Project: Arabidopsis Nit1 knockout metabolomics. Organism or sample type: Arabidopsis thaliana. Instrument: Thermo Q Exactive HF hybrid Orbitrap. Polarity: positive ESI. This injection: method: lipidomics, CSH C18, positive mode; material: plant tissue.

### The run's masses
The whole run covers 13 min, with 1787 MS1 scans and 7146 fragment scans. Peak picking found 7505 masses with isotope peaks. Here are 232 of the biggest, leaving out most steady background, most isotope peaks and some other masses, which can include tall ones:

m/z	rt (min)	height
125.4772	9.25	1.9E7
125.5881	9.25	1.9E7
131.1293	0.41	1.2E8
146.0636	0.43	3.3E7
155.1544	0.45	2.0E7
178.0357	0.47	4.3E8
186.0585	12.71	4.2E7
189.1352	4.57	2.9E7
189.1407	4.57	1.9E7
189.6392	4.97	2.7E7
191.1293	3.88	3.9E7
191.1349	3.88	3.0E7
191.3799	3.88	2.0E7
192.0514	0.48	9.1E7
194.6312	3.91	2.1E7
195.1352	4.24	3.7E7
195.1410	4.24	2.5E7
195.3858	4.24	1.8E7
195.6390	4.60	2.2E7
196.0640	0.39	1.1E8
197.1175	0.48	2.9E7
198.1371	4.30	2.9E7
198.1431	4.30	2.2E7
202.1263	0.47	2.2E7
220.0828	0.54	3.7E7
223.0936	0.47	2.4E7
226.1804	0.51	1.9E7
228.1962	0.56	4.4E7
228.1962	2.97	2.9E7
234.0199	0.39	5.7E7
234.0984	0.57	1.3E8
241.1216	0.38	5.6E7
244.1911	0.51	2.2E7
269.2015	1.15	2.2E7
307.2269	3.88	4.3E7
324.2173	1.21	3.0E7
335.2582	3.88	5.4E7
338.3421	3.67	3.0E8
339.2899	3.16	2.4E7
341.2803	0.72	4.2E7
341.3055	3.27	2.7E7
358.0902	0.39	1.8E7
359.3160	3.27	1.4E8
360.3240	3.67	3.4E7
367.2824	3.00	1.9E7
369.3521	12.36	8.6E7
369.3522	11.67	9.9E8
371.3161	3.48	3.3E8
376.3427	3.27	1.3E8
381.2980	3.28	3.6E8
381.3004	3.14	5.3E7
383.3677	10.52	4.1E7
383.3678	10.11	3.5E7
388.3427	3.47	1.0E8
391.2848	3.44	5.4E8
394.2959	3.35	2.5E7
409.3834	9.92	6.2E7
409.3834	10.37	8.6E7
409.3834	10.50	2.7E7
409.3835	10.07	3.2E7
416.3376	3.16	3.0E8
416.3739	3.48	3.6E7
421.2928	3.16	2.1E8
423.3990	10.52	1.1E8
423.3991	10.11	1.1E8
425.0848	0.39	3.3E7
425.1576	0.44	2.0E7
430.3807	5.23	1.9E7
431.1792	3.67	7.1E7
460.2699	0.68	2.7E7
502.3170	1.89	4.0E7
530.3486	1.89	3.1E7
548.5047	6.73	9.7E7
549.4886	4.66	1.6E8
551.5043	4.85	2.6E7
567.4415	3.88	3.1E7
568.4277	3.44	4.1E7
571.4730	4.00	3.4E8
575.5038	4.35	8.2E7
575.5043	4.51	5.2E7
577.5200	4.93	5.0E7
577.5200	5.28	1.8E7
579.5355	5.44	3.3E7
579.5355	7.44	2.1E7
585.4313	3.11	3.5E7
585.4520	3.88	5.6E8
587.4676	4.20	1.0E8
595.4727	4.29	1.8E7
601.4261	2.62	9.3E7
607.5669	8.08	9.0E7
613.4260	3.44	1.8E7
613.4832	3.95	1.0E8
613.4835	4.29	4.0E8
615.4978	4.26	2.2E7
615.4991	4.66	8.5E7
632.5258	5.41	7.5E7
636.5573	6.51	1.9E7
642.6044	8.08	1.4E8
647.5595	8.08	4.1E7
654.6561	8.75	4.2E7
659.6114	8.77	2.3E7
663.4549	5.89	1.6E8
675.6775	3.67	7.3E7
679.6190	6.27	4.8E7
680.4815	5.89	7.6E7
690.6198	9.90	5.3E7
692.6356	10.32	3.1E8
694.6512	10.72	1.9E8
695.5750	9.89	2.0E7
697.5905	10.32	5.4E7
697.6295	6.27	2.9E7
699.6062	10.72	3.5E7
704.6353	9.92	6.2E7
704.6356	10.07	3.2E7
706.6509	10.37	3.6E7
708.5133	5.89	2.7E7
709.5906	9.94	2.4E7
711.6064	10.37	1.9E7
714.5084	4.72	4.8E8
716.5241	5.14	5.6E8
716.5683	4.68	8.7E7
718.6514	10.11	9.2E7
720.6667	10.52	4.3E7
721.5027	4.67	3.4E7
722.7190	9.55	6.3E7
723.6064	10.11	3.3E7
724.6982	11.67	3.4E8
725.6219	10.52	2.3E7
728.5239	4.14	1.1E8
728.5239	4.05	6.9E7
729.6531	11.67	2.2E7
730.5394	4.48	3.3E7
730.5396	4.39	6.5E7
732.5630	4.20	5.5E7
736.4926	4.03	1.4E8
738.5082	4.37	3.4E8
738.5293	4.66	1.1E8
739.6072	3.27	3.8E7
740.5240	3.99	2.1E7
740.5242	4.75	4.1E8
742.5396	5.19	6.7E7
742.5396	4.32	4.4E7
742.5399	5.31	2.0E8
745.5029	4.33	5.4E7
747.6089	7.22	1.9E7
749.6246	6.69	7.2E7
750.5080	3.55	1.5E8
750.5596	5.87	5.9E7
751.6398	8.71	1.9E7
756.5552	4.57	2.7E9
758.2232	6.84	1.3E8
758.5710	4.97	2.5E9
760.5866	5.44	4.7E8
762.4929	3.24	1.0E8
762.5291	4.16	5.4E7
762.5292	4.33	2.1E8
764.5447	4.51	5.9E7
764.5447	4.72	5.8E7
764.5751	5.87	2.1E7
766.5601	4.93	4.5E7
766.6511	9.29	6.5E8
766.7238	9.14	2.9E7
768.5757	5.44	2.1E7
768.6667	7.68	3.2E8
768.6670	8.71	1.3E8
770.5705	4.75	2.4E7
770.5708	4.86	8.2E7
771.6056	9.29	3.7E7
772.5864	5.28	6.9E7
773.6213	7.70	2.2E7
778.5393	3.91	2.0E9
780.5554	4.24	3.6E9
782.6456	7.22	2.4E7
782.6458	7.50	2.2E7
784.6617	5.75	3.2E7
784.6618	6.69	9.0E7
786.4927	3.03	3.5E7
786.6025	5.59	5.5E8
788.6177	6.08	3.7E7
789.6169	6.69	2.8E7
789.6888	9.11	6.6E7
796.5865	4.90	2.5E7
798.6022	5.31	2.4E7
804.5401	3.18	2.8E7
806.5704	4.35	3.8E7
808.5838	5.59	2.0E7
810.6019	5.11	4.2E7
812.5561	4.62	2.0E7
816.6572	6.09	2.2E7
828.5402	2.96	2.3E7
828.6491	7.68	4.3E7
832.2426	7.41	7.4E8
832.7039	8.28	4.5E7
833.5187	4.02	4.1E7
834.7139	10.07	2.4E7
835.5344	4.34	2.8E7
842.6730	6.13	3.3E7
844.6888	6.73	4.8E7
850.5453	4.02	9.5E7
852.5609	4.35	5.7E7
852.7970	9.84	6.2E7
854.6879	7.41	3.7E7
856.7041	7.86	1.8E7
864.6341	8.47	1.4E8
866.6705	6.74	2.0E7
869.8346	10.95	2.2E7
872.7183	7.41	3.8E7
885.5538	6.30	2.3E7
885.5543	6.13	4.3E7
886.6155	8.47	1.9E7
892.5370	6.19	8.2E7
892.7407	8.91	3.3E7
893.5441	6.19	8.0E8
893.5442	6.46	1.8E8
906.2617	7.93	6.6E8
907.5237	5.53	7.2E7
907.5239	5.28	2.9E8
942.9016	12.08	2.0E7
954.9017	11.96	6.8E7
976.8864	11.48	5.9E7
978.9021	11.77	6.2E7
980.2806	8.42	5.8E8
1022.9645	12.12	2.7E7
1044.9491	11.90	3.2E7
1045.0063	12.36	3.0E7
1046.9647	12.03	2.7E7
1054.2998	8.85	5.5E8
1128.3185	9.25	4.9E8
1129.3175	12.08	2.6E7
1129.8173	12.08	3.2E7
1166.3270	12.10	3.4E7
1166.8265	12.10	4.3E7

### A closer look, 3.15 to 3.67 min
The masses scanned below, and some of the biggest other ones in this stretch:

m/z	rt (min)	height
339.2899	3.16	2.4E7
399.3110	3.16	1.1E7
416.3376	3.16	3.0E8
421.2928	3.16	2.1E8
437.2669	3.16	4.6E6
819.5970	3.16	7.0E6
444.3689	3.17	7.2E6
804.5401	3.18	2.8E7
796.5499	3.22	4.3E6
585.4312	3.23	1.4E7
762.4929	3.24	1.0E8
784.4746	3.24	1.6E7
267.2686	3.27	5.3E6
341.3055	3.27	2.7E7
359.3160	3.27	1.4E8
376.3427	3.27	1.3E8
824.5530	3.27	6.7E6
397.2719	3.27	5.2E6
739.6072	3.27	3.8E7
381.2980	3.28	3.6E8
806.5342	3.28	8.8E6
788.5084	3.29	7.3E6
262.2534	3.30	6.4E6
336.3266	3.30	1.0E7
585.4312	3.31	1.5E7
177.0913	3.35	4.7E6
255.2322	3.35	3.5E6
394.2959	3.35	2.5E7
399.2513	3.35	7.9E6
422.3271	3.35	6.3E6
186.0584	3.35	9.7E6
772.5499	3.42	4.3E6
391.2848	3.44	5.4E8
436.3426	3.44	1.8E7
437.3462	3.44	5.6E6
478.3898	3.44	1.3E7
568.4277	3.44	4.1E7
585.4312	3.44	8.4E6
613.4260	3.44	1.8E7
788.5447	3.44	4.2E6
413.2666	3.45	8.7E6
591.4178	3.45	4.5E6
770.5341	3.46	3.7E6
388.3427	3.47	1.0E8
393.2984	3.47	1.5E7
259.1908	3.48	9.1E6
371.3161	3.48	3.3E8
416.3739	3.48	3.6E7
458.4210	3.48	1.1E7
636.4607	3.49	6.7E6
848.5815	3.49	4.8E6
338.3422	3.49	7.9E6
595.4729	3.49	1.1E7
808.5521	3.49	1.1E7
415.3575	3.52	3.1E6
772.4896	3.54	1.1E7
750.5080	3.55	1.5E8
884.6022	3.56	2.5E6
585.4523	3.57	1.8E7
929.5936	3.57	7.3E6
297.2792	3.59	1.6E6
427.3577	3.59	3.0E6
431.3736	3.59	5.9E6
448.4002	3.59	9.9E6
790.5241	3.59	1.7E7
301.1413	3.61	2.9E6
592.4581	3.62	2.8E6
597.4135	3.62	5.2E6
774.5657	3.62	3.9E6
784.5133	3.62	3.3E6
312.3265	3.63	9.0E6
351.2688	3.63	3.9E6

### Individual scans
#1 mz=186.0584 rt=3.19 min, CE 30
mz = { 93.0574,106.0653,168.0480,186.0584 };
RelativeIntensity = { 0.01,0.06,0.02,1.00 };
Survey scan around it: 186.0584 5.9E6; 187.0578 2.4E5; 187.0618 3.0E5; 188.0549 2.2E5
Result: Tentative composition C8H12NO2S+. The call may need more than this one scan.
Annotated peaks: 186.0584 = C8H12NO2S+ (precursor) | 168.0480 = C8H10NOS+ loss of H2O | 106.0653 = C7H8N+ loss of CH4O2S | 93.0574 = C6H7N+•

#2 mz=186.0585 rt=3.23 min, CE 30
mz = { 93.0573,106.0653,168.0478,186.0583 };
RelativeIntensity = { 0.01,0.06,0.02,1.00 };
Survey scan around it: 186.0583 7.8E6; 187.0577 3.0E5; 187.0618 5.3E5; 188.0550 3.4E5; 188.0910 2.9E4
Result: Tentative composition C8H12NO2S+. The call may need more than this one scan.
Annotated peaks: 186.0583 = C8H12NO2S+ (precursor) | 168.0478 = C8H10NOS+ loss of H2O | 106.0653 = C7H8N+ loss of CH4O2S | 93.0573 = C6H7N+•

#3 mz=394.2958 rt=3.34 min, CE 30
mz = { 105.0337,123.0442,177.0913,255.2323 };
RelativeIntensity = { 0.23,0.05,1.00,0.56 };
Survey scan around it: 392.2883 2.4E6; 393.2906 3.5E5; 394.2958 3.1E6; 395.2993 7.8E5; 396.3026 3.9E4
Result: Ion formula C23H40NO4+; adduct and structure open. Class: Benzene and substituted derivatives.
Annotated peaks: 255.2323 = C16H31O2+ | 177.0913 = C11H13O2+ | 123.0442 = C7H7O2+ | 105.0337 = C7H5O+

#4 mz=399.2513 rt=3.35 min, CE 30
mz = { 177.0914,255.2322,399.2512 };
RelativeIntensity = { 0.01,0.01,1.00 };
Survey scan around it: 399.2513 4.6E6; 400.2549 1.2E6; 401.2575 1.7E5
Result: Ion C23H36NaO4+, likely [M+Na]+ of C23H36O4; structure open. Class: Benzene and substituted derivatives. Another ion of the same compound would help confirm this.
Annotated peaks: 399.2512 = C23H36NaO4+ (precursor) | 255.2322 = C16H31O2+ | 177.0914 = C11H13O2+

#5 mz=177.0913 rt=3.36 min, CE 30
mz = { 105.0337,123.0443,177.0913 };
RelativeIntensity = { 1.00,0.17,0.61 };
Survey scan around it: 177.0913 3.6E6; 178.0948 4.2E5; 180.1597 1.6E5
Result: Comes out with scan 4, whose fragments include this mass, so it may be a piece formed before the scan. Going by this scan only: Ion formula C11H13O2+; adduct and structure open. Class: Benzene and substituted derivatives.
Annotated peaks: 177.0913 = C11H13O2+ (precursor) | 123.0443 = C7H7O2+ loss of C4H6 | 105.0337 = C7H5O+ loss of C4H8O

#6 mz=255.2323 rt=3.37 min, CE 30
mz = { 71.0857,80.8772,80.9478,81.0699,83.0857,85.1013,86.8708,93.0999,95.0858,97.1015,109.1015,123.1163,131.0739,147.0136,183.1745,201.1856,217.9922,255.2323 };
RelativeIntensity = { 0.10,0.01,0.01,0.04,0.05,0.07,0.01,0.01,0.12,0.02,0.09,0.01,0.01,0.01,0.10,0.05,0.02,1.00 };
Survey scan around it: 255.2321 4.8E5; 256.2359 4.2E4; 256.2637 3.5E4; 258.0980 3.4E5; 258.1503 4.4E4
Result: Comes out with scan 4, which has this ion among its fragments, so it may be a piece formed before the scan. Without that clue: Ion formula C16H31O2+; adduct and structure open. Class: Fatty Acyls.
Annotated peaks: 255.2323 = C16H31O2+ (precursor) | 201.1856 = C12H25O2+ loss of C4H6 | 183.1745 = C12H23O+ loss of C4H8O | 123.1163 = C9H15+ | 109.1015 = C8H13+ | 97.1015 = C7H13+ | 95.0858 = C7H11+ | 85.1013 = C6H13+ | 83.0857 = C6H11+ | 81.0699 = C6H9+ | 71.0857 = C5H11+

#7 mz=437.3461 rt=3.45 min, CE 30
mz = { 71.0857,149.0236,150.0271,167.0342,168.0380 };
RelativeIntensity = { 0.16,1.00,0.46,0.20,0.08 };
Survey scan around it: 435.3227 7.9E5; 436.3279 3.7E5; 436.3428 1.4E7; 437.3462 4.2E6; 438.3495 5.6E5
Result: Ion C26H46NO4+, likely [M+NH4]+ of C26H42O4; structure open. Class: Benzene and substituted derivatives. The selected precursor is its M+1 isotope peak.

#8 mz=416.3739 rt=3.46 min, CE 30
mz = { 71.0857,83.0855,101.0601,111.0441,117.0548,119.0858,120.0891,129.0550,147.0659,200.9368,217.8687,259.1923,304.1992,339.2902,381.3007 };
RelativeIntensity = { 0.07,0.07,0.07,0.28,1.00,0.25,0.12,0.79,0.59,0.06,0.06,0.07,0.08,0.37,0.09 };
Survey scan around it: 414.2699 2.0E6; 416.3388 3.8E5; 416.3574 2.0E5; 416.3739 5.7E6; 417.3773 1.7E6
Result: Ion formula C24H50NO4+; adduct and structure open. Class: Glycerolipids.
Annotated peaks: 339.2902 = C21H39O3+ | 147.0659 = C6H11O4+ | 129.0550 = C6H9O3+ | 119.0858 = C9H11+ | 117.0548 = C5H9O3+ | 111.0441 = C6H7O2+ | 101.0601 = C5H9O2+ | 83.0855 = C6H11+ | 71.0857 = C5H11+

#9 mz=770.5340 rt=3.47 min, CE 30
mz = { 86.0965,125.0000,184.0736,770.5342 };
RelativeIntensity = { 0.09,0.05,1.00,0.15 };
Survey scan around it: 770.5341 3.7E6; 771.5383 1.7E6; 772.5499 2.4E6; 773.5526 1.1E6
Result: Probably PC 34:4;O, C42H76NO9P, as [M+H]+.
Annotated peaks: 770.5342 = C42H77NO9P+ (precursor) | 184.0736 = C5H15NO4P+ | 125.0000 = C2H6O4P+ | 86.0965 = C5H12N+

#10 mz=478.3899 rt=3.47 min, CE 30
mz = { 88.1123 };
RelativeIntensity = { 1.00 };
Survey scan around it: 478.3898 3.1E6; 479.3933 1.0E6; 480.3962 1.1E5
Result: Tentative composition C29H52NO4+.
Annotated peaks: 88.1123 = C5H14N+

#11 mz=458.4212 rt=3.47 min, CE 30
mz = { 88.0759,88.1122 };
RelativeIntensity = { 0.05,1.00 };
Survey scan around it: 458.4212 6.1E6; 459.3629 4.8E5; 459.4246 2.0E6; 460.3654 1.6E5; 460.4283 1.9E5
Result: Tentative composition C27H56NO4+.
Annotated peaks: 88.1122 = C5H14N+ | 88.0759 = C4H10NO+

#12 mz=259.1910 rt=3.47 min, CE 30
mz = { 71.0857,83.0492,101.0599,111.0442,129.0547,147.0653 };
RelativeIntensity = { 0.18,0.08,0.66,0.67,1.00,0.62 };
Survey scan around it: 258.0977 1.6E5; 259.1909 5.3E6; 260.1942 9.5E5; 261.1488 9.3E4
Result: [M+H]+ of C14H26O4; probably Mono(2-ethylhexyl) adipate, CCCCC(CC)COC(=O)CCCCC(=O)O or a near isomer. Class: Fatty Acyls.
Annotated peaks: 147.0653 = C6H11O4+ | 129.0547 = C6H9O3+ | 111.0442 = C6H7O2+ | 101.0599 = C5H9O2+ | 83.0492 = C5H7O+ | 71.0857 = C5H11+
Ranked candidates for C14H26O4 [M+H]+: Mono(2-ethylhexyl) adipate, CCCCC(CC)COC(=O)CCCCC(=O)O, p=0.40 | Diisobutyl adipate, CC(C)COC(=O)CCCCC(=O)OCC(C)C, p=0.04 | other, p=0.56

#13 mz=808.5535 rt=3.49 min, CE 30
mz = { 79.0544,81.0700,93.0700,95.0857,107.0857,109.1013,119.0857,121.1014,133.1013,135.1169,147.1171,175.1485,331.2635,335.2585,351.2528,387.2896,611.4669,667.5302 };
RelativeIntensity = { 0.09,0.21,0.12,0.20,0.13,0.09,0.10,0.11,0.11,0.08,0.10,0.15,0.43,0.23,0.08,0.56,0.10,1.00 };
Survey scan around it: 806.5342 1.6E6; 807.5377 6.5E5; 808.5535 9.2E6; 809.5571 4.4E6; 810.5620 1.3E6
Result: Tentative composition C45H79NO9P+. Class: Glycerophospholipids.
Annotated peaks: 667.5302 = C43H71O5+ | 387.2896 = C25H39O3+ | 351.2528 = C21H35O4+ | 335.2585 = C21H35O3+ | 331.2635 = C22H35O2+ | 175.1485 = C13H19+ | 147.1171 = C11H15+ | 135.1169 = C10H15+ | 133.1013 = C10H13+ | 119.0857 = C9H11+ | 109.1013 = C8H13+ | 107.0857 = C8H11+ | 95.0857 = C7H11+ | 93.0700 = C7H9+ | 81.0700 = C6H9+ | 79.0544 = C6H7+

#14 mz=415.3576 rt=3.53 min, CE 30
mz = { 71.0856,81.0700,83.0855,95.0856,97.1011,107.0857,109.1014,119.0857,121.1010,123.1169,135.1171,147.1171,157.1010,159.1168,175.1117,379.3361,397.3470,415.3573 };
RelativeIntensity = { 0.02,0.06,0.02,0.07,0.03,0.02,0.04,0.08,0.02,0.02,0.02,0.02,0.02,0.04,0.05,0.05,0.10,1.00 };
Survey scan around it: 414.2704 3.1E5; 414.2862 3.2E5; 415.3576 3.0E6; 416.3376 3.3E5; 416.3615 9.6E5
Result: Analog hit: cholestan-6-oxo-3,5-diol (LMST01010126) | CC(C)CCCC(C)C1CCC2C3CC(=O)C4(O)CC(O)CCC4(C)C3CCC12C | [M+H-H2O]+ | delta +14.0157 | +CH2. Ion formula C28H47O2+. Probably one more CH2 (methylated form or homolog); the site is not known. The formula is firmer than the structure.
Annotated peaks: 415.3573 = C28H47O2+ (precursor) | 397.3470 = C28H45O+ loss of H2O | 379.3361 = C28H43+ loss of 2 H2O | 175.1117 = C12H15O+ | 159.1168 = C12H15+ | 157.1010 = C12H13+ | 147.1171 = C11H15+ | 135.1171 = C10H15+ | 123.1169 = C9H15+ | 119.0857 = C9H11+ | 109.1014 = C8H13+ | 107.0857 = C8H11+ | 97.1011 = C7H13+ | 95.0856 = C7H11+ | 83.0855 = C6H11+ | 81.0700 = C6H9+ | 71.0856 = C5H11+

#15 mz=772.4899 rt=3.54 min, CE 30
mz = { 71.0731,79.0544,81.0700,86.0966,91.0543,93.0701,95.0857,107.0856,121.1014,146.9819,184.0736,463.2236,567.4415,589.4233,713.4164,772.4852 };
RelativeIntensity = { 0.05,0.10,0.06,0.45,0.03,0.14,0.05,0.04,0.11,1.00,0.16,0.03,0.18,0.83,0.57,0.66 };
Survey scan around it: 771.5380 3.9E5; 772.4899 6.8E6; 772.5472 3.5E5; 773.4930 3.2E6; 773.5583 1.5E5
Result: Precursor loses C3H9N to 713.4164. Low-mass fragments fit 95.0857 C7H11+, 93.0701 C7H9+, 86.0966 C5H12N+, 81.0700 C6H9+, 79.0544 C6H7+.

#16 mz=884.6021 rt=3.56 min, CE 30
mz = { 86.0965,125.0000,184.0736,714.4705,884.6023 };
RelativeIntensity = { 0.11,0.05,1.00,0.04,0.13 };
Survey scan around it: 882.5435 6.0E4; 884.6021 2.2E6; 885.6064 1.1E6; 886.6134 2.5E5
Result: Tentatively CCCCCC=CCC=CCCCCCCCCCC(=O)OC(COC(=O)CCCCCCC1C(O)CC(=O)C1C=CC(O)CCCCC)COP(=O)([O-])OCC[N+](C)(C)C or a related isomer (C48H86NO11P, [M+H]+). Class: Glycerophospholipids.
Annotated peaks: 884.6023 = C48H87NO11P+ (precursor) | 184.0736 = C5H15NO4P+ | 125.0000 = C2H6O4P+ | 86.0965 = C5H12N+

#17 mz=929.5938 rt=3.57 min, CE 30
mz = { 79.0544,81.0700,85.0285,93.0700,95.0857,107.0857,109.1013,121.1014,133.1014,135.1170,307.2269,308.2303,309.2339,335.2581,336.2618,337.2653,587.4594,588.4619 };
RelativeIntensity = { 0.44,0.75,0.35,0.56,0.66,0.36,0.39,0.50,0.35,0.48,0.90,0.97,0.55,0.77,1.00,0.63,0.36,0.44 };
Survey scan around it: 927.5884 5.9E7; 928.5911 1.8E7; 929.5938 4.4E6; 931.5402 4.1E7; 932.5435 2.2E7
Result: Low-mass fragments fit 135.1170 C10H15+, 133.1014 C10H13+, 109.1013 C8H13+, 107.0857 C8H11+, 95.0857 C7H11+, 93.0700 C7H9+, 85.0285 C4H5O2+, 81.0700 C6H9+, 79.0544 C6H7+.

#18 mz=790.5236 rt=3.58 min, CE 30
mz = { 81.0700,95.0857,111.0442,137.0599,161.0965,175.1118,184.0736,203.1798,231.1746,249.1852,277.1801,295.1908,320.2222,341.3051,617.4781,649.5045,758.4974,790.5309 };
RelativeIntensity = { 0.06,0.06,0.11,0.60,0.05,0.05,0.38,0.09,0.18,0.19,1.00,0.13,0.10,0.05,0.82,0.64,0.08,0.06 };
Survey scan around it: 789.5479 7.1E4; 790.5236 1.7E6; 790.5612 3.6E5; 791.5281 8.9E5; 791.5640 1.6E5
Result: Tentative composition C41H77NO11P+. Class: Glycerophospholipids.
Annotated peaks: 790.5309 = C41H77NO11P+ (precursor) | 758.4974 = C40H73NO10P+ loss of CH4O | 649.5045 = C39H69O7+ | 617.4781 = C38H65O6+ | 341.3051 = C21H41O3+ | 320.2222 = C19H30NO3+ | 295.1908 = C17H27O4+ | 277.1801 = C17H25O3+ | 249.1852 = C16H25O2+ | 231.1746 = C16H23O+ | 203.1798 = C15H23+ | 184.0736 = C5H15NO4P+ | 175.1118 = C12H15O+ | 161.0965 = C11H13O+ | 137.0599 = C8H9O2+ | 111.0442 = C6H7O2+ | 95.0857 = C7H11+ | 81.0700 = C6H9+

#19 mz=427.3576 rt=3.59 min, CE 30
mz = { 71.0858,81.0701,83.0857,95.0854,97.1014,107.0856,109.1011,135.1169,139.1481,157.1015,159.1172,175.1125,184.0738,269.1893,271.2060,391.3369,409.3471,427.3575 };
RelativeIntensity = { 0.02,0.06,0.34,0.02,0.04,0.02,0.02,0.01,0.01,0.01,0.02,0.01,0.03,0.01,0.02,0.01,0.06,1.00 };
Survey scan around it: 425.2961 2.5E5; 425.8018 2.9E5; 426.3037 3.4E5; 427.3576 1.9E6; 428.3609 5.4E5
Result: Ion formula C29H47O2+; adduct and structure open. Class: Steroids and steroid derivatives.
Annotated peaks: 427.3575 = C29H47O2+ (precursor) | 409.3471 = C29H45O+ loss of H2O | 271.2060 = C19H27O+ | 159.1172 = C12H15+ | 109.1011 = C8H13+ | 107.0856 = C8H11+ | 97.1014 = C7H13+ | 95.0854 = C7H11+ | 83.0857 = C6H11+ | 81.0701 = C6H9+ | 71.0858 = C5H11+

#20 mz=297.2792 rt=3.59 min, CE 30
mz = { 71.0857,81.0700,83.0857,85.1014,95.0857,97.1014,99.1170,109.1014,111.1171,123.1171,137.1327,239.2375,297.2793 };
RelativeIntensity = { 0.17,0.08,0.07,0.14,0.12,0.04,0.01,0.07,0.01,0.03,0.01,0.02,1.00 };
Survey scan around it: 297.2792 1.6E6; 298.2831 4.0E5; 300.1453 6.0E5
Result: Tentative composition C19H37O2+. The call may need more than this one scan.
Annotated peaks: 297.2793 = C19H37O2+ (precursor) | 239.2375 = C16H31O+ loss of C3H6O | 137.1327 = C10H17+ | 123.1171 = C9H15+ | 111.1171 = C8H15+ | 109.1014 = C8H13+ | 99.1170 = C7H15+ | 97.1014 = C7H13+ | 95.0857 = C7H11+ | 85.1014 = C6H13+ | 83.0857 = C6H11+ | 81.0700 = C6H9+ | 71.0857 = C5H11+

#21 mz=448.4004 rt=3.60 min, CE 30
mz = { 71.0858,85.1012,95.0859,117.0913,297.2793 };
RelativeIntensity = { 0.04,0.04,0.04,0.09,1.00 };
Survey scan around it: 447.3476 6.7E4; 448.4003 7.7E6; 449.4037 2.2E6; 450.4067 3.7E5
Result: Ion C25H54NO5+, likely [M+NH4]+ of C25H50O5; structure open. Some main peaks are unassigned, so the spectrum may be mixed.

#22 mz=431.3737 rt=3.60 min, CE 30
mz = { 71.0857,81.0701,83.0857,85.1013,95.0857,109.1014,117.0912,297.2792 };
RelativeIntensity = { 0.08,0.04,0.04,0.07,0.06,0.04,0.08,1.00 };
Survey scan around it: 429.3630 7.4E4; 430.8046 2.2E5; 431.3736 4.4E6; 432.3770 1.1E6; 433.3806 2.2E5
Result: Comes out with scan 21, and together they fit one molecule, C25H50O5, as [M+NH4]+ there and [M+H]+ here. The ion is then C25H51O5+.
Annotated peaks: 297.2792 = C19H37O2+ | 117.0912 = C6H13O2+ | 109.1014 = C8H13+ | 95.0857 = C7H11+ | 85.1013 = C6H13+ | 83.0857 = C6H11+ | 71.0857 = C5H11+
Ranked candidates for C25H50O5 [M+H]+: CCCCCCCCCCCCCCCC(=O)OCC(C)OCC(C)OCC(C)O (in silico), p=0.14 | CCCCCCCCCCCCCCCC(=O)OC(C)COC(C)COC(C)CO, p=0.08 | other, p=0.78

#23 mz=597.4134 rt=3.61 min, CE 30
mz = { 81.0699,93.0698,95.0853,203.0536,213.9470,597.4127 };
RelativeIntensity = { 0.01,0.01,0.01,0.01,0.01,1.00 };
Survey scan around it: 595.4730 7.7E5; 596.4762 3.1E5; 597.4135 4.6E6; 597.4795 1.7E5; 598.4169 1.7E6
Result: Tentative composition C35H58NaO6+. A better scan would help confirm this.
Annotated peaks: 597.4127 = C35H58NaO6+ (precursor) | 203.0536 = C6H12NaO6+ | 95.0853 = C7H11+ | 93.0698 = C7H9+ | 81.0699 = C6H9+
Ranked candidates for C35H58O6 [M+Na]+: Clerosterol glucoside, C=C(C)C(CC)CCC(C)C1CCC2C3CC=C4CC(OC5OC(CO)C(O)C(O)C5O)CCC4(C)C3CCC12C, p=0.10 | other, p=0.90

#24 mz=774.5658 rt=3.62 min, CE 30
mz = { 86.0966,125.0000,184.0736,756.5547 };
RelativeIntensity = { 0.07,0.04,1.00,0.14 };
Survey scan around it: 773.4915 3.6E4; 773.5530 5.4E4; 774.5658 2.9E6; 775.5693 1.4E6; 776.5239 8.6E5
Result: Probably PC 34:2;O, C42H80NO9P, as [M+H]+.
Annotated peaks: 756.5547 = C42H79NO8P+ loss of H2O | 184.0736 = C5H15NO4P+ | 86.0966 = C5H12N+

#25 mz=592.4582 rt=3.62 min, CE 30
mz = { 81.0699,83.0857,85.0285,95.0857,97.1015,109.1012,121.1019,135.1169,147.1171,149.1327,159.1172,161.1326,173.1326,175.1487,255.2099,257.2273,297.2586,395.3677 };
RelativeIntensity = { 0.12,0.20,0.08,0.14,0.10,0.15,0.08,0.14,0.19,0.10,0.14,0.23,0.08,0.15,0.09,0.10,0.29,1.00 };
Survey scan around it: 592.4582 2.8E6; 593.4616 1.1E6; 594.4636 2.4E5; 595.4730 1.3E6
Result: [M+NH4]+ of C35H58O6. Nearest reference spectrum Stigmasterol glucoside, C1CC2(C)C(C(C)C=CC(CC)C(C)C)CCC2C2CC=C3CC(OC4OC(CO)C(O)C(O)C4O)CCC3(C)C12; the fit is partial, so an isomer is as likely. Belongs to Steroids and steroid derivatives.
Annotated peaks: 395.3677 = C29H47+ | 297.2586 = C22H33+ | 257.2273 = C19H29+ | 173.1326 = C13H17+ | 161.1326 = C12H17+ | 159.1172 = C12H15+ | 149.1327 = C11H17+ | 147.1171 = C11H15+ | 135.1169 = C10H15+ | 109.1012 = C8H13+

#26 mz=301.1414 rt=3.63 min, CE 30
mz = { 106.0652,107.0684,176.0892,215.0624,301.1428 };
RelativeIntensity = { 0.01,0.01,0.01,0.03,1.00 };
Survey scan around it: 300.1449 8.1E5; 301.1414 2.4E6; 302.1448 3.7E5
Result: Ion formula C16H22NaO4+; adduct and structure open. Another ion of the same compound would help confirm this.

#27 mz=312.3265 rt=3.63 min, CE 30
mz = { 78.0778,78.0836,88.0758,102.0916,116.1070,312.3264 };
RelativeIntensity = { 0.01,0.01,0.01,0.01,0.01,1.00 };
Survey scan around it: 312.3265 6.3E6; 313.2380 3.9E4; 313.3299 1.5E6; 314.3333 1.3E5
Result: Ion C20H42NO+, likely [M+H]+ of C20H41NO; structure open.
Annotated peaks: 312.3264 = C20H42NO+ (precursor) | 116.1070 = C6H14NO+ | 102.0916 = C5H12NO+ | 88.0758 = C4H10NO+

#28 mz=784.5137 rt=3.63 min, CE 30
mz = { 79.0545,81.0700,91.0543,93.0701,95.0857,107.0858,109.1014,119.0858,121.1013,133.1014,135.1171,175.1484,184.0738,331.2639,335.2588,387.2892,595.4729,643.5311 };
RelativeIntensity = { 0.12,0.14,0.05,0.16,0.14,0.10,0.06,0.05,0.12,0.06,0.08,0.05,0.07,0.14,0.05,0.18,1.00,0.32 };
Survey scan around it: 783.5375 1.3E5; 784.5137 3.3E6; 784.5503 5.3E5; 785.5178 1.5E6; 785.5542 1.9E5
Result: PG 36:6, C42H71O10P, [M+NH4]+; phosphatidylglycerol (or its isomer BMP) by its class-specific fragments.
Annotated peaks: 643.5311 = C41H71O5+ | 595.4729 = C39H63O4+ | 387.2892 = C25H39O3+ | 335.2588 = C21H35O3+ | 331.2639 = C22H35O2+ | 175.1484 = C13H19+ | 135.1171 = C10H15+ | 133.1014 = C10H13+ | 119.0858 = C9H11+ | 109.1014 = C8H13+ | 107.0858 = C8H11+ | 95.0857 = C7H11+ | 93.0701 = C7H9+ | 91.0543 = C7H7+ | 81.0700 = C6H9+ | 79.0545 = C6H7+

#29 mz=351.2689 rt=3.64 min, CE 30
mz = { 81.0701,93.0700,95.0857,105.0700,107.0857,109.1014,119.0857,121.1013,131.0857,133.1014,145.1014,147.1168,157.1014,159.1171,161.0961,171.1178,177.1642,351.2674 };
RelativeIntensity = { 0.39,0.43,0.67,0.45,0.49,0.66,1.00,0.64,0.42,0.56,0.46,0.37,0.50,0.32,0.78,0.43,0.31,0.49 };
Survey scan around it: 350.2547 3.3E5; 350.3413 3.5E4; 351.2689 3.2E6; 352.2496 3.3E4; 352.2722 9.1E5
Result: Ion formula C25H35O+; adduct and structure open. Class: Prenol lipids.
Annotated peaks: 351.2674 = C25H35O+ (precursor) | 177.1642 = C13H21+ | 171.1178 = C13H15+ | 161.0961 = C11H13O+ | 159.1171 = C12H15+ | 157.1014 = C12H13+ | 147.1168 = C11H15+ | 145.1014 = C11H13+ | 133.1014 = C10H13+ | 131.0857 = C10H11+ | 119.0857 = C9H11+ | 109.1014 = C8H13+ | 107.0857 = C8H11+ | 105.0700 = C8H9+ | 95.0857 = C7H11+ | 93.0700 = C7H9+ | 81.0701 = C6H9+

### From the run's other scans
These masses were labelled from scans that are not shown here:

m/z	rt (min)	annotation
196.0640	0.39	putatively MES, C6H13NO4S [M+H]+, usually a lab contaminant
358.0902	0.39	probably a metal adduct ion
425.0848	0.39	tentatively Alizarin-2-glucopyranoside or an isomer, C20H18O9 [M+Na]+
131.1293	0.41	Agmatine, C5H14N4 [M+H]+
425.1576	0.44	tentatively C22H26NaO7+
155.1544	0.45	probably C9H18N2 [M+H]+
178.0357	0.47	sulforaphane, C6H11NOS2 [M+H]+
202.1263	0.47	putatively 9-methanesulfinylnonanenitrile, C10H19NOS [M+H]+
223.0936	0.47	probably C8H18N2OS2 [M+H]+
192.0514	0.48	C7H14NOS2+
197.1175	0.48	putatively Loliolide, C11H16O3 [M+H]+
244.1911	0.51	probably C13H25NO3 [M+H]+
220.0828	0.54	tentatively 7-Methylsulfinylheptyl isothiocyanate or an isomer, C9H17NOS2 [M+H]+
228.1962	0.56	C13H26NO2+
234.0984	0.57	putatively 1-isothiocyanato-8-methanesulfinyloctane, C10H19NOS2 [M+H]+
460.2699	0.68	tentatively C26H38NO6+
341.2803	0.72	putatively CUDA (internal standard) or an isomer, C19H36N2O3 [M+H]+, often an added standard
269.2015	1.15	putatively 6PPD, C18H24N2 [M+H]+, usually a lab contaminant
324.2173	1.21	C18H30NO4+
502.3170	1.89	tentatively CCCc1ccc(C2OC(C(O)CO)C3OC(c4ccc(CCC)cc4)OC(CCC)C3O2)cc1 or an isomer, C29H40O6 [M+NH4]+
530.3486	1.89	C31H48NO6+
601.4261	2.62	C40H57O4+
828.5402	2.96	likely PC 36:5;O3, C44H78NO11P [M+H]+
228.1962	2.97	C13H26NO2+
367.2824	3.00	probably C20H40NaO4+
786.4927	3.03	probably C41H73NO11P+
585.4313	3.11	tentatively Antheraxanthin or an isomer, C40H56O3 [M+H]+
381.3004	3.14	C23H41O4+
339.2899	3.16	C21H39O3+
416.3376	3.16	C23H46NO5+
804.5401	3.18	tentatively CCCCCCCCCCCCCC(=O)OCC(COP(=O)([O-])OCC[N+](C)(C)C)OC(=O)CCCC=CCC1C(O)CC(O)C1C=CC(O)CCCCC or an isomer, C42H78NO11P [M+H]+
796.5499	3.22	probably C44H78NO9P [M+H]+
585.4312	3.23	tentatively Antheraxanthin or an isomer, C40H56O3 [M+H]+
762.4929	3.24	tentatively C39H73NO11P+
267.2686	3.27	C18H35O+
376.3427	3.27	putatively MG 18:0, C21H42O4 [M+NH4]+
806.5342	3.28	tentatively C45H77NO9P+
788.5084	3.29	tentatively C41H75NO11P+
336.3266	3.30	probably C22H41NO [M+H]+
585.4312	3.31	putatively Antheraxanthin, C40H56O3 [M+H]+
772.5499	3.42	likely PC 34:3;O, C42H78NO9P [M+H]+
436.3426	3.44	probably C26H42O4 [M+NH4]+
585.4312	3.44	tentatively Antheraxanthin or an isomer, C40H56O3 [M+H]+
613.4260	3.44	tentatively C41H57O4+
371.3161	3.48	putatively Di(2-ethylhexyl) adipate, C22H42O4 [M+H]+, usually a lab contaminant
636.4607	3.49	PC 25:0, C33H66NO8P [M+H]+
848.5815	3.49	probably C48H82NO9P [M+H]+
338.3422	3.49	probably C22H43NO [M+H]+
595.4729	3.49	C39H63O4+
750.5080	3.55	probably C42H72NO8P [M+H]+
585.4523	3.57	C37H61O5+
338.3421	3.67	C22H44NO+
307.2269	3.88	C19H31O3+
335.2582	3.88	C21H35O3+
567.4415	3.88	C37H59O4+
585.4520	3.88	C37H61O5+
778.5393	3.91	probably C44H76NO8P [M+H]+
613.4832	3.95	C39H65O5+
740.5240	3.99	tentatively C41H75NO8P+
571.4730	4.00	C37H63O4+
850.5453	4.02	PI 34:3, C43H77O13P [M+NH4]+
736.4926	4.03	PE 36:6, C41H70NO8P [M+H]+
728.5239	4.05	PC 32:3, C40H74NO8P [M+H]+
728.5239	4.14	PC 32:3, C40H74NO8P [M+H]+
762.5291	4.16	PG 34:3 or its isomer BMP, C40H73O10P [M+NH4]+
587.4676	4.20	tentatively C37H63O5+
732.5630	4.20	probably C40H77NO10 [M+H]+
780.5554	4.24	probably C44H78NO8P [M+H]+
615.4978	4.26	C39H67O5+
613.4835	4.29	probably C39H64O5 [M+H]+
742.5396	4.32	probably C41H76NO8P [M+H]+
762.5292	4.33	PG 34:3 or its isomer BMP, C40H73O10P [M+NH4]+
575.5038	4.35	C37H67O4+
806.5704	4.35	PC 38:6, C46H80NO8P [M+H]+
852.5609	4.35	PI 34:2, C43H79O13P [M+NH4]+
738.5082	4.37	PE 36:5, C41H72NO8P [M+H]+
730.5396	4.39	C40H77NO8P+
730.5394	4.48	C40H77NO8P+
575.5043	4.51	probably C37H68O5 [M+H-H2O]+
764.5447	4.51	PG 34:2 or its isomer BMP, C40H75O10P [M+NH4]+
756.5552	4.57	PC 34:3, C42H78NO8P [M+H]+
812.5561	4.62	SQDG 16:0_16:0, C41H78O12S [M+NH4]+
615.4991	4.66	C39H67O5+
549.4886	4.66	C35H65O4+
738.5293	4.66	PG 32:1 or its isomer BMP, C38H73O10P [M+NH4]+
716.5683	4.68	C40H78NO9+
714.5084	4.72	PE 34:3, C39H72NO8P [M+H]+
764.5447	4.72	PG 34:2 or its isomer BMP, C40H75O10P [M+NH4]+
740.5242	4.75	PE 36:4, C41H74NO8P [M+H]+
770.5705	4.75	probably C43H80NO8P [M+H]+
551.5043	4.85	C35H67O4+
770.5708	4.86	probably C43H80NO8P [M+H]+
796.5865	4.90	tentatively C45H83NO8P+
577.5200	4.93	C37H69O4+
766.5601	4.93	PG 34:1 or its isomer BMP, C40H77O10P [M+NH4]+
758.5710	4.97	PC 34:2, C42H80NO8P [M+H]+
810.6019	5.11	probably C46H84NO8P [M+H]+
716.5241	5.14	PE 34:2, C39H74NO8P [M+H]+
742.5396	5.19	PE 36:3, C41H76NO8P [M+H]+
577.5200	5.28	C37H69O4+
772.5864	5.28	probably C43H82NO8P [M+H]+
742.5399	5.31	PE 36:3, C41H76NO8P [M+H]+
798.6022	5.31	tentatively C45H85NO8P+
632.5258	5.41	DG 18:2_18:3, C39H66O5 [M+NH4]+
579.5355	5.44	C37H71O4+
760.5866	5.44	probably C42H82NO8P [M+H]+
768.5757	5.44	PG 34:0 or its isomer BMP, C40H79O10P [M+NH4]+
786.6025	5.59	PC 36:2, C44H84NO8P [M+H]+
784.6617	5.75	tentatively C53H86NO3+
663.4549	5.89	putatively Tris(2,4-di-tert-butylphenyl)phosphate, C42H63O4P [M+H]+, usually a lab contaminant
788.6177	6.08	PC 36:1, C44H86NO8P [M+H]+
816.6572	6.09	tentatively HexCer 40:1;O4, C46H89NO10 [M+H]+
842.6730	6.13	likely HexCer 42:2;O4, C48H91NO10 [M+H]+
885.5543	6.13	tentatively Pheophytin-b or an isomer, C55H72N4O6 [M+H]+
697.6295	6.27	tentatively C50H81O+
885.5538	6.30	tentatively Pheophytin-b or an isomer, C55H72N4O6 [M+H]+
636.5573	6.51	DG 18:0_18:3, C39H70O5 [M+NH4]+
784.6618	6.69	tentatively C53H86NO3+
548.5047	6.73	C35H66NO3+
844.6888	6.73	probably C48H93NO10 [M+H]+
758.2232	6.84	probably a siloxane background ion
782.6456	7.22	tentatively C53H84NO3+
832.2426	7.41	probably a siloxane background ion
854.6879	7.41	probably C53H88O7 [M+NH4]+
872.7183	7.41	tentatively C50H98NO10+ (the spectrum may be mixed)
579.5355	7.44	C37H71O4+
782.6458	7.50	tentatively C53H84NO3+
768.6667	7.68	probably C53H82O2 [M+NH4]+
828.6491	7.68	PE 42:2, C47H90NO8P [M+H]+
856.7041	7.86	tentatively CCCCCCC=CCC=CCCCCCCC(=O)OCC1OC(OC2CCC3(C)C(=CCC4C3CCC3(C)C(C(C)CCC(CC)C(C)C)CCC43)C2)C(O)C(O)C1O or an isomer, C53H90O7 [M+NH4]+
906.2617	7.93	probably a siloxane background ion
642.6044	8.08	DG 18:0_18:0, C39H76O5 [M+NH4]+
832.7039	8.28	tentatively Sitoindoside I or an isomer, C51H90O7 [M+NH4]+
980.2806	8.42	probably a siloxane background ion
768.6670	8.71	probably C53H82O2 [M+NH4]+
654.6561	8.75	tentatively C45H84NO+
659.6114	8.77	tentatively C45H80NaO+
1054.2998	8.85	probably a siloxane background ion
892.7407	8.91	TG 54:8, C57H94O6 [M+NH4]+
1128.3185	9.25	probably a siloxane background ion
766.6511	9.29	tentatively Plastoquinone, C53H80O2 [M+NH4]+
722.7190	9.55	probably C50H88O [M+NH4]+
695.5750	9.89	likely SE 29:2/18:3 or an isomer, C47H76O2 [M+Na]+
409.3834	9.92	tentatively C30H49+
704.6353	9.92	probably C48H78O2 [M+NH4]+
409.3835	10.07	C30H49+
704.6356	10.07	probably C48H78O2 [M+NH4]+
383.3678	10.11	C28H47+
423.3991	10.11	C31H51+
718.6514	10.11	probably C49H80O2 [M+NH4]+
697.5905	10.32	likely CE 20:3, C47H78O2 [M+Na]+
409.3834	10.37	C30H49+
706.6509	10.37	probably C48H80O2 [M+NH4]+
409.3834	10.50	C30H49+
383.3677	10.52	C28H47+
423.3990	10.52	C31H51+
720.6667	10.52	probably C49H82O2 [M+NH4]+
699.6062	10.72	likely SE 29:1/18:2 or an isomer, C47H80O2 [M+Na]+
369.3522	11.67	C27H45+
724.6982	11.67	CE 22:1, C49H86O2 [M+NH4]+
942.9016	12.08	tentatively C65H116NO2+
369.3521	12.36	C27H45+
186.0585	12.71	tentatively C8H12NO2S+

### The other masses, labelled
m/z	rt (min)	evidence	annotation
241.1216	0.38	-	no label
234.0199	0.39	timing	probably [M+K]+ of the molecule that gives 196.0640 (putatively MES), usually a lab contaminant
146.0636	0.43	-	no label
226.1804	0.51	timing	probably [M+H-H2O]+ of the molecule that gives 244.1911 (C13H25NO3)
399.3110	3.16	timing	probably [M+H]+ of the molecule that gives 416.3376 (C23H42O5)
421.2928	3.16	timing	probably [M+Na]+ of the molecule that gives 416.3376 (C23H42O5)
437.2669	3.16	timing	probably [M+K]+ of the molecule that gives 416.3376 (C23H42O5)
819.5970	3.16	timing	probably [2M+Na]+ of the molecule that gives 416.3376 (C23H42O5)
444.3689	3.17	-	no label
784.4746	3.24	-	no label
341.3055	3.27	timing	probably [M+H-H2O]+ of the molecule that gives 376.3427 (putatively MG 18:0)
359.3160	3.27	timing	probably [M+H]+ of the molecule that gives 376.3427 (putatively MG 18:0)
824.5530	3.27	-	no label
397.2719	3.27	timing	probably [M+K]+ of the molecule that gives 376.3427 (putatively MG 18:0)
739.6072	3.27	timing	probably [2M+Na]+ of the molecule that gives 376.3427 (putatively MG 18:0)
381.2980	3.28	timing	probably [M+Na]+ of the molecule that gives 376.3427 (putatively MG 18:0)
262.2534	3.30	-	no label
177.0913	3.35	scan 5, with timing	C11H13O2+, probably an in-source fragment of the molecule that gives 399.2513 (C23H36O4)
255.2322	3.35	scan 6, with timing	C16H31O2+, probably an in-source fragment of the molecule that gives 399.2513 (C23H36O4)
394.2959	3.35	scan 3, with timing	probably [M+NH4]+ of the molecule that gives 399.2513 (C23H36O4)
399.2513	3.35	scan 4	probably C23H36O4 [M+Na]+
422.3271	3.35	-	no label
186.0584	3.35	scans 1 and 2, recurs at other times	tentatively C8H12NO2S+ (perhaps background, or a peak's tail)
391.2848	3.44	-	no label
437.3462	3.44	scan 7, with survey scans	probably an isotope peak of 436.3426
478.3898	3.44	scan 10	tentatively C29H52NO4+
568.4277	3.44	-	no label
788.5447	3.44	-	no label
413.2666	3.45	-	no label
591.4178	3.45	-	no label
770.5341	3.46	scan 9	likely PC 34:4;O, C42H76NO9P [M+H]+
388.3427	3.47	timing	probably [M+NH4]+ of the molecule that gives 371.3161 (putatively Di(2-ethylhexyl) adipate), usually a lab contaminant
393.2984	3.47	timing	probably [M+Na]+ of the molecule that gives 371.3161 (putatively Di(2-ethylhexyl) adipate), usually a lab contaminant
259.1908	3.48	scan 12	likely Mono(2-ethylhexyl) adipate or an isomer, C14H26O4 [M+H]+, usually a lab contaminant
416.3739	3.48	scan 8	C24H50NO4+
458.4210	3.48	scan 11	tentatively C27H56NO4+
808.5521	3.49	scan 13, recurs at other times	tentatively C45H79NO9P+ (perhaps background, or a peak's tail)
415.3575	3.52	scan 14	C28H47O2+
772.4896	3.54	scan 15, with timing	probably [M+Na]+ of the molecule that gives 750.5080 (C42H72NO8P)
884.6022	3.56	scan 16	tentatively CCCCCC=CCC=CCCCCCCCCCC(=O)OC(COC(=O)CCCCCCC1C(O)CC(=O)C1C=CC(O)CCCCC)COP(=O)([O-])OCC[N+](C)(C)C or an isomer, C48H86NO11P [M+H]+
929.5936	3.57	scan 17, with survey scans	probably an isotope peak of 926.5854
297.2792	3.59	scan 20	tentatively C19H37O2+
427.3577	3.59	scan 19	C29H47O2+
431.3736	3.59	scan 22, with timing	probably [M+H]+ of the molecule that gives 448.4002 (C25H50O5)
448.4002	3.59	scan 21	probably C25H50O5 [M+NH4]+ (the spectrum may be mixed)
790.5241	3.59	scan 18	tentatively C41H77NO11P+
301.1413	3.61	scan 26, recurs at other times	probably C16H22NaO4+ (perhaps background, or a peak's tail)
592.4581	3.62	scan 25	tentatively Stigmasterol glucoside or an isomer, C35H58O6 [M+NH4]+
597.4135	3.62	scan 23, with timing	probably [M+Na]+ of the molecule that gives 592.4581 (tentatively Stigmasterol glucoside or an isomer)
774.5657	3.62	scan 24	likely PC 34:2;O, C42H80NO9P [M+H]+
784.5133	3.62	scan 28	PG 36:6 or its isomer BMP, C42H71O10P [M+NH4]+
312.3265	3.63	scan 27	probably C20H41NO [M+H]+
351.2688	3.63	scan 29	C25H35O+
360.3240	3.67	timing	probably [M+Na]+ of the molecule that gives 338.3421 (C22H43NO)
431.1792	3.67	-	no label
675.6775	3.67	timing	probably [2M+H]+ of the molecule that gives 338.3421 (C22H43NO)
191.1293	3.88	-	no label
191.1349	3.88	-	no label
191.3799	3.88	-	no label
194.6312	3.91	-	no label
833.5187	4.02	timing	probably [M+H]+ of the molecule that gives 850.5453 (PI 34:3)
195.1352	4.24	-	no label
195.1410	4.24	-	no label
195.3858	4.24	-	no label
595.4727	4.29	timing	probably [M+H-H2O]+ of the molecule that gives 613.4835 (C39H64O5)
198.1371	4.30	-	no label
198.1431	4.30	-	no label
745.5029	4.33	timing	probably [M+H]+ of the molecule that gives 762.5292 (PG 34:3 or its isomer BMP)
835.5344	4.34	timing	probably [M+H]+ of the molecule that gives 852.5609 (PI 34:2)
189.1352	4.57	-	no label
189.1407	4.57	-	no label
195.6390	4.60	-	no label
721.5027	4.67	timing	probably [M+H]+ of the molecule that gives 738.5293 (PG 32:1 or its isomer BMP)
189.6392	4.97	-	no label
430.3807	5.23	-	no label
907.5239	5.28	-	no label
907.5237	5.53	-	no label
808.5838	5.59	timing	probably [M+Na]+ of the molecule that gives 786.6025 (PC 36:2)
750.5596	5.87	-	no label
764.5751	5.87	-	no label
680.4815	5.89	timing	probably [M+NH4]+ of the molecule that gives 663.4549 (putatively Tris(2,4-di-tert-butylphenyl)phosphate), usually a lab contaminant
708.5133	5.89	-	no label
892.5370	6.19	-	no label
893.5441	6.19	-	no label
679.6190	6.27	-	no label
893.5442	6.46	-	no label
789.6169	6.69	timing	probably [M+Na]+ of the molecule that gives 784.6618 (tentatively C53H82O3)
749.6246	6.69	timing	probably [M+H-H2O]+ of the molecule that gives 784.6618 (tentatively C53H82O3)
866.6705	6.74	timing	probably [M+Na]+ of the molecule that gives 844.6888 (C48H93NO10)
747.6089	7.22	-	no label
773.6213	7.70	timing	probably [M+Na]+ of the molecule that gives 768.6667 (C53H82O2)
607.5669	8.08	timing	probably [M+H-H2O]+ of the molecule that gives 642.6044 (DG 18:0_18:0)
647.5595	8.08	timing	probably [M+Na]+ of the molecule that gives 642.6044 (DG 18:0_18:0)
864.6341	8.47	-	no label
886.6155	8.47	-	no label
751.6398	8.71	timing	probably [M+H]+ of the molecule that gives 768.6670 (C53H82O2)
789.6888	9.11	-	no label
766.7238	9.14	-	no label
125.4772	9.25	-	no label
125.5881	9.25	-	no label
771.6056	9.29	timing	probably [M+Na]+ of the molecule that gives 766.6511 (tentatively Plastoquinone)
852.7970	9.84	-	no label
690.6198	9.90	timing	probably [M+NH4]+ of the molecule that gives 695.5750 (likely SE 29:2/18:3 or an isomer)
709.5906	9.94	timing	probably [M+Na]+ of the molecule that gives 704.6353 (C48H78O2)
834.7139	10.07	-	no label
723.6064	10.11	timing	probably [M+Na]+ of the molecule that gives 718.6514 (C49H80O2)
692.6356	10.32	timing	probably [M+NH4]+ of the molecule that gives 697.5905 (likely CE 20:3)
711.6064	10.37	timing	probably [M+Na]+ of the molecule that gives 706.6509 (C48H80O2)
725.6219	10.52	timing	probably [M+Na]+ of the molecule that gives 720.6667 (C49H82O2)
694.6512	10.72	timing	probably [M+NH4]+ of the molecule that gives 699.6062 (likely SE 29:1/18:2 or an isomer)
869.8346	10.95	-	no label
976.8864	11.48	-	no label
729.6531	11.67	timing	probably [M+Na]+ of the molecule that gives 724.6982 (CE 22:1)
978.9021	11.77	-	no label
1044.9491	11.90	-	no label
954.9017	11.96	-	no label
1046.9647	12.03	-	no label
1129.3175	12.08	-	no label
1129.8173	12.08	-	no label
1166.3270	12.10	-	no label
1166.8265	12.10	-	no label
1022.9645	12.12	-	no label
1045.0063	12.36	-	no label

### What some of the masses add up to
- At 0.39 min, 2 masses probably come from one molecule, putatively MES (C6H13NO4S), usually a lab contaminant: 196.0640 [M+H]+ and 234.0199 [M+K]+.
- At 0.51 min, 2 masses probably come from one molecule, C13H25NO3: 244.1911 [M+H]+ and 226.1804 [M+H-H2O]+.
- At 3.16 min, 5 masses probably come from one molecule, C23H42O5: 416.3376 [M+NH4]+, 399.3110 [M+H]+, 421.2928 [M+Na]+, 437.2669 [M+K]+ and 819.5970 [2M+Na]+.
- At 3.27 min, 6 masses probably come from one molecule, putatively MG 18:0 (C21H42O4): 376.3427 [M+NH4]+, 359.3160 [M+H]+, 381.2980 [M+Na]+, 397.2719 [M+K]+, 341.3055 [M+H-H2O]+ and 739.6072 [2M+Na]+.
- At 3.35 min, 4 masses probably come from one molecule, C23H36O4: 399.2513 [M+Na]+, 394.2959 [M+NH4]+, 177.0913 fragment and 255.2322 fragment.
- At 3.48 min, 3 masses probably come from one molecule, putatively Di(2-ethylhexyl) adipate (C22H42O4), usually a lab contaminant: 371.3161 [M+H]+, 393.2984 [M+Na]+ and 388.3427 [M+NH4]+.
- At 3.55 min, 2 masses probably come from one molecule, C42H72NO8P: 750.5080 [M+H]+ and 772.4896 [M+Na]+.
- At 3.59 min, 2 masses probably come from one molecule, C25H50O5: 448.4002 [M+NH4]+ and 431.3736 [M+H]+.
- At 3.62 min, 2 masses probably come from one molecule, tentatively Stigmasterol glucoside or an isomer (C35H58O6): 592.4581 [M+NH4]+ and 597.4135 [M+Na]+.
- At 3.67 min, 3 masses probably come from one molecule, C22H43NO: 338.3421 [M+H]+, 360.3240 [M+Na]+ and 675.6775 [2M+H]+.
- At 4.02 min, 2 masses probably come from one molecule, PI 34:3 (C43H77O13P): 850.5453 [M+NH4]+ and 833.5187 [M+H]+.
- At 4.29 min, 2 masses probably come from one molecule, C39H64O5: 613.4835 [M+H]+ and 595.4727 [M+H-H2O]+.
- At 4.33 min, 2 masses probably come from one molecule, PG 34:3 or its isomer BMP (C40H73O10P): 762.5292 [M+NH4]+ and 745.5029 [M+H]+.
- At 4.35 min, 2 masses probably come from one molecule, PI 34:2 (C43H79O13P): 852.5609 [M+NH4]+ and 835.5344 [M+H]+.
- At 4.66 min, 2 masses probably come from one molecule, PG 32:1 or its isomer BMP (C38H73O10P): 738.5293 [M+NH4]+ and 721.5027 [M+H]+.
- At 5.59 min, 2 masses probably come from one molecule, PC 36:2 (C44H84NO8P): 786.6025 [M+H]+ and 808.5838 [M+Na]+.
- At 5.89 min, 2 masses probably come from one molecule, putatively Tris(2,4-di-tert-butylphenyl)phosphate (C42H63O4P), usually a lab contaminant: 663.4549 [M+H]+ and 680.4815 [M+NH4]+.
- At 6.69 min, 3 masses probably come from one molecule, C53H82O3: 784.6618 [M+NH4]+, 789.6169 [M+Na]+ and 749.6246 [M+H-H2O]+.
- At 6.73 min, 2 masses probably come from one molecule, C48H93NO10: 844.6888 [M+H]+ and 866.6705 [M+Na]+.
- At 7.68 min, 2 masses probably come from one molecule, C53H82O2: 768.6667 [M+NH4]+ and 773.6213 [M+Na]+.
- At 8.08 min, 3 masses probably come from one molecule, DG 18:0_18:0 (C39H76O5): 642.6044 [M+NH4]+, 647.5595 [M+Na]+ and 607.5669 [M+H-H2O]+.
- At 8.71 min, 2 masses probably come from one molecule, C53H82O2: 768.6670 [M+NH4]+ and 751.6398 [M+H]+.
- At 9.29 min, 2 masses probably come from one molecule, tentatively Plastoquinone (C53H80O2): 766.6511 [M+NH4]+ and 771.6056 [M+Na]+.
- At 9.89 min, 2 masses probably come from one molecule, likely SE 29:2/18:3 or an isomer (C47H76O2): 695.5750 [M+Na]+ and 690.6198 [M+NH4]+.
- At 9.92 min, 2 masses probably come from one molecule, C48H78O2: 704.6353 [M+NH4]+ and 709.5906 [M+Na]+.
- At 10.11 min, 2 masses probably come from one molecule, C49H80O2: 718.6514 [M+NH4]+ and 723.6064 [M+Na]+.
- At 10.32 min, 2 masses probably come from one molecule, likely CE 20:3 (C47H78O2): 697.5905 [M+Na]+ and 692.6356 [M+NH4]+.
- At 10.37 min, 2 masses probably come from one molecule, C48H80O2: 706.6509 [M+NH4]+ and 711.6064 [M+Na]+.
- At 10.52 min, 2 masses probably come from one molecule, C49H82O2: 720.6667 [M+NH4]+ and 725.6219 [M+Na]+.
- At 10.72 min, 2 masses probably come from one molecule, likely SE 29:1/18:2 or an isomer (C47H80O2): 699.6062 [M+Na]+ and 694.6512 [M+NH4]+.
- At 11.67 min, 2 masses probably come from one molecule, CE 22:1 (C49H86O2): 724.6982 [M+NH4]+ and 729.6531 [M+Na]+.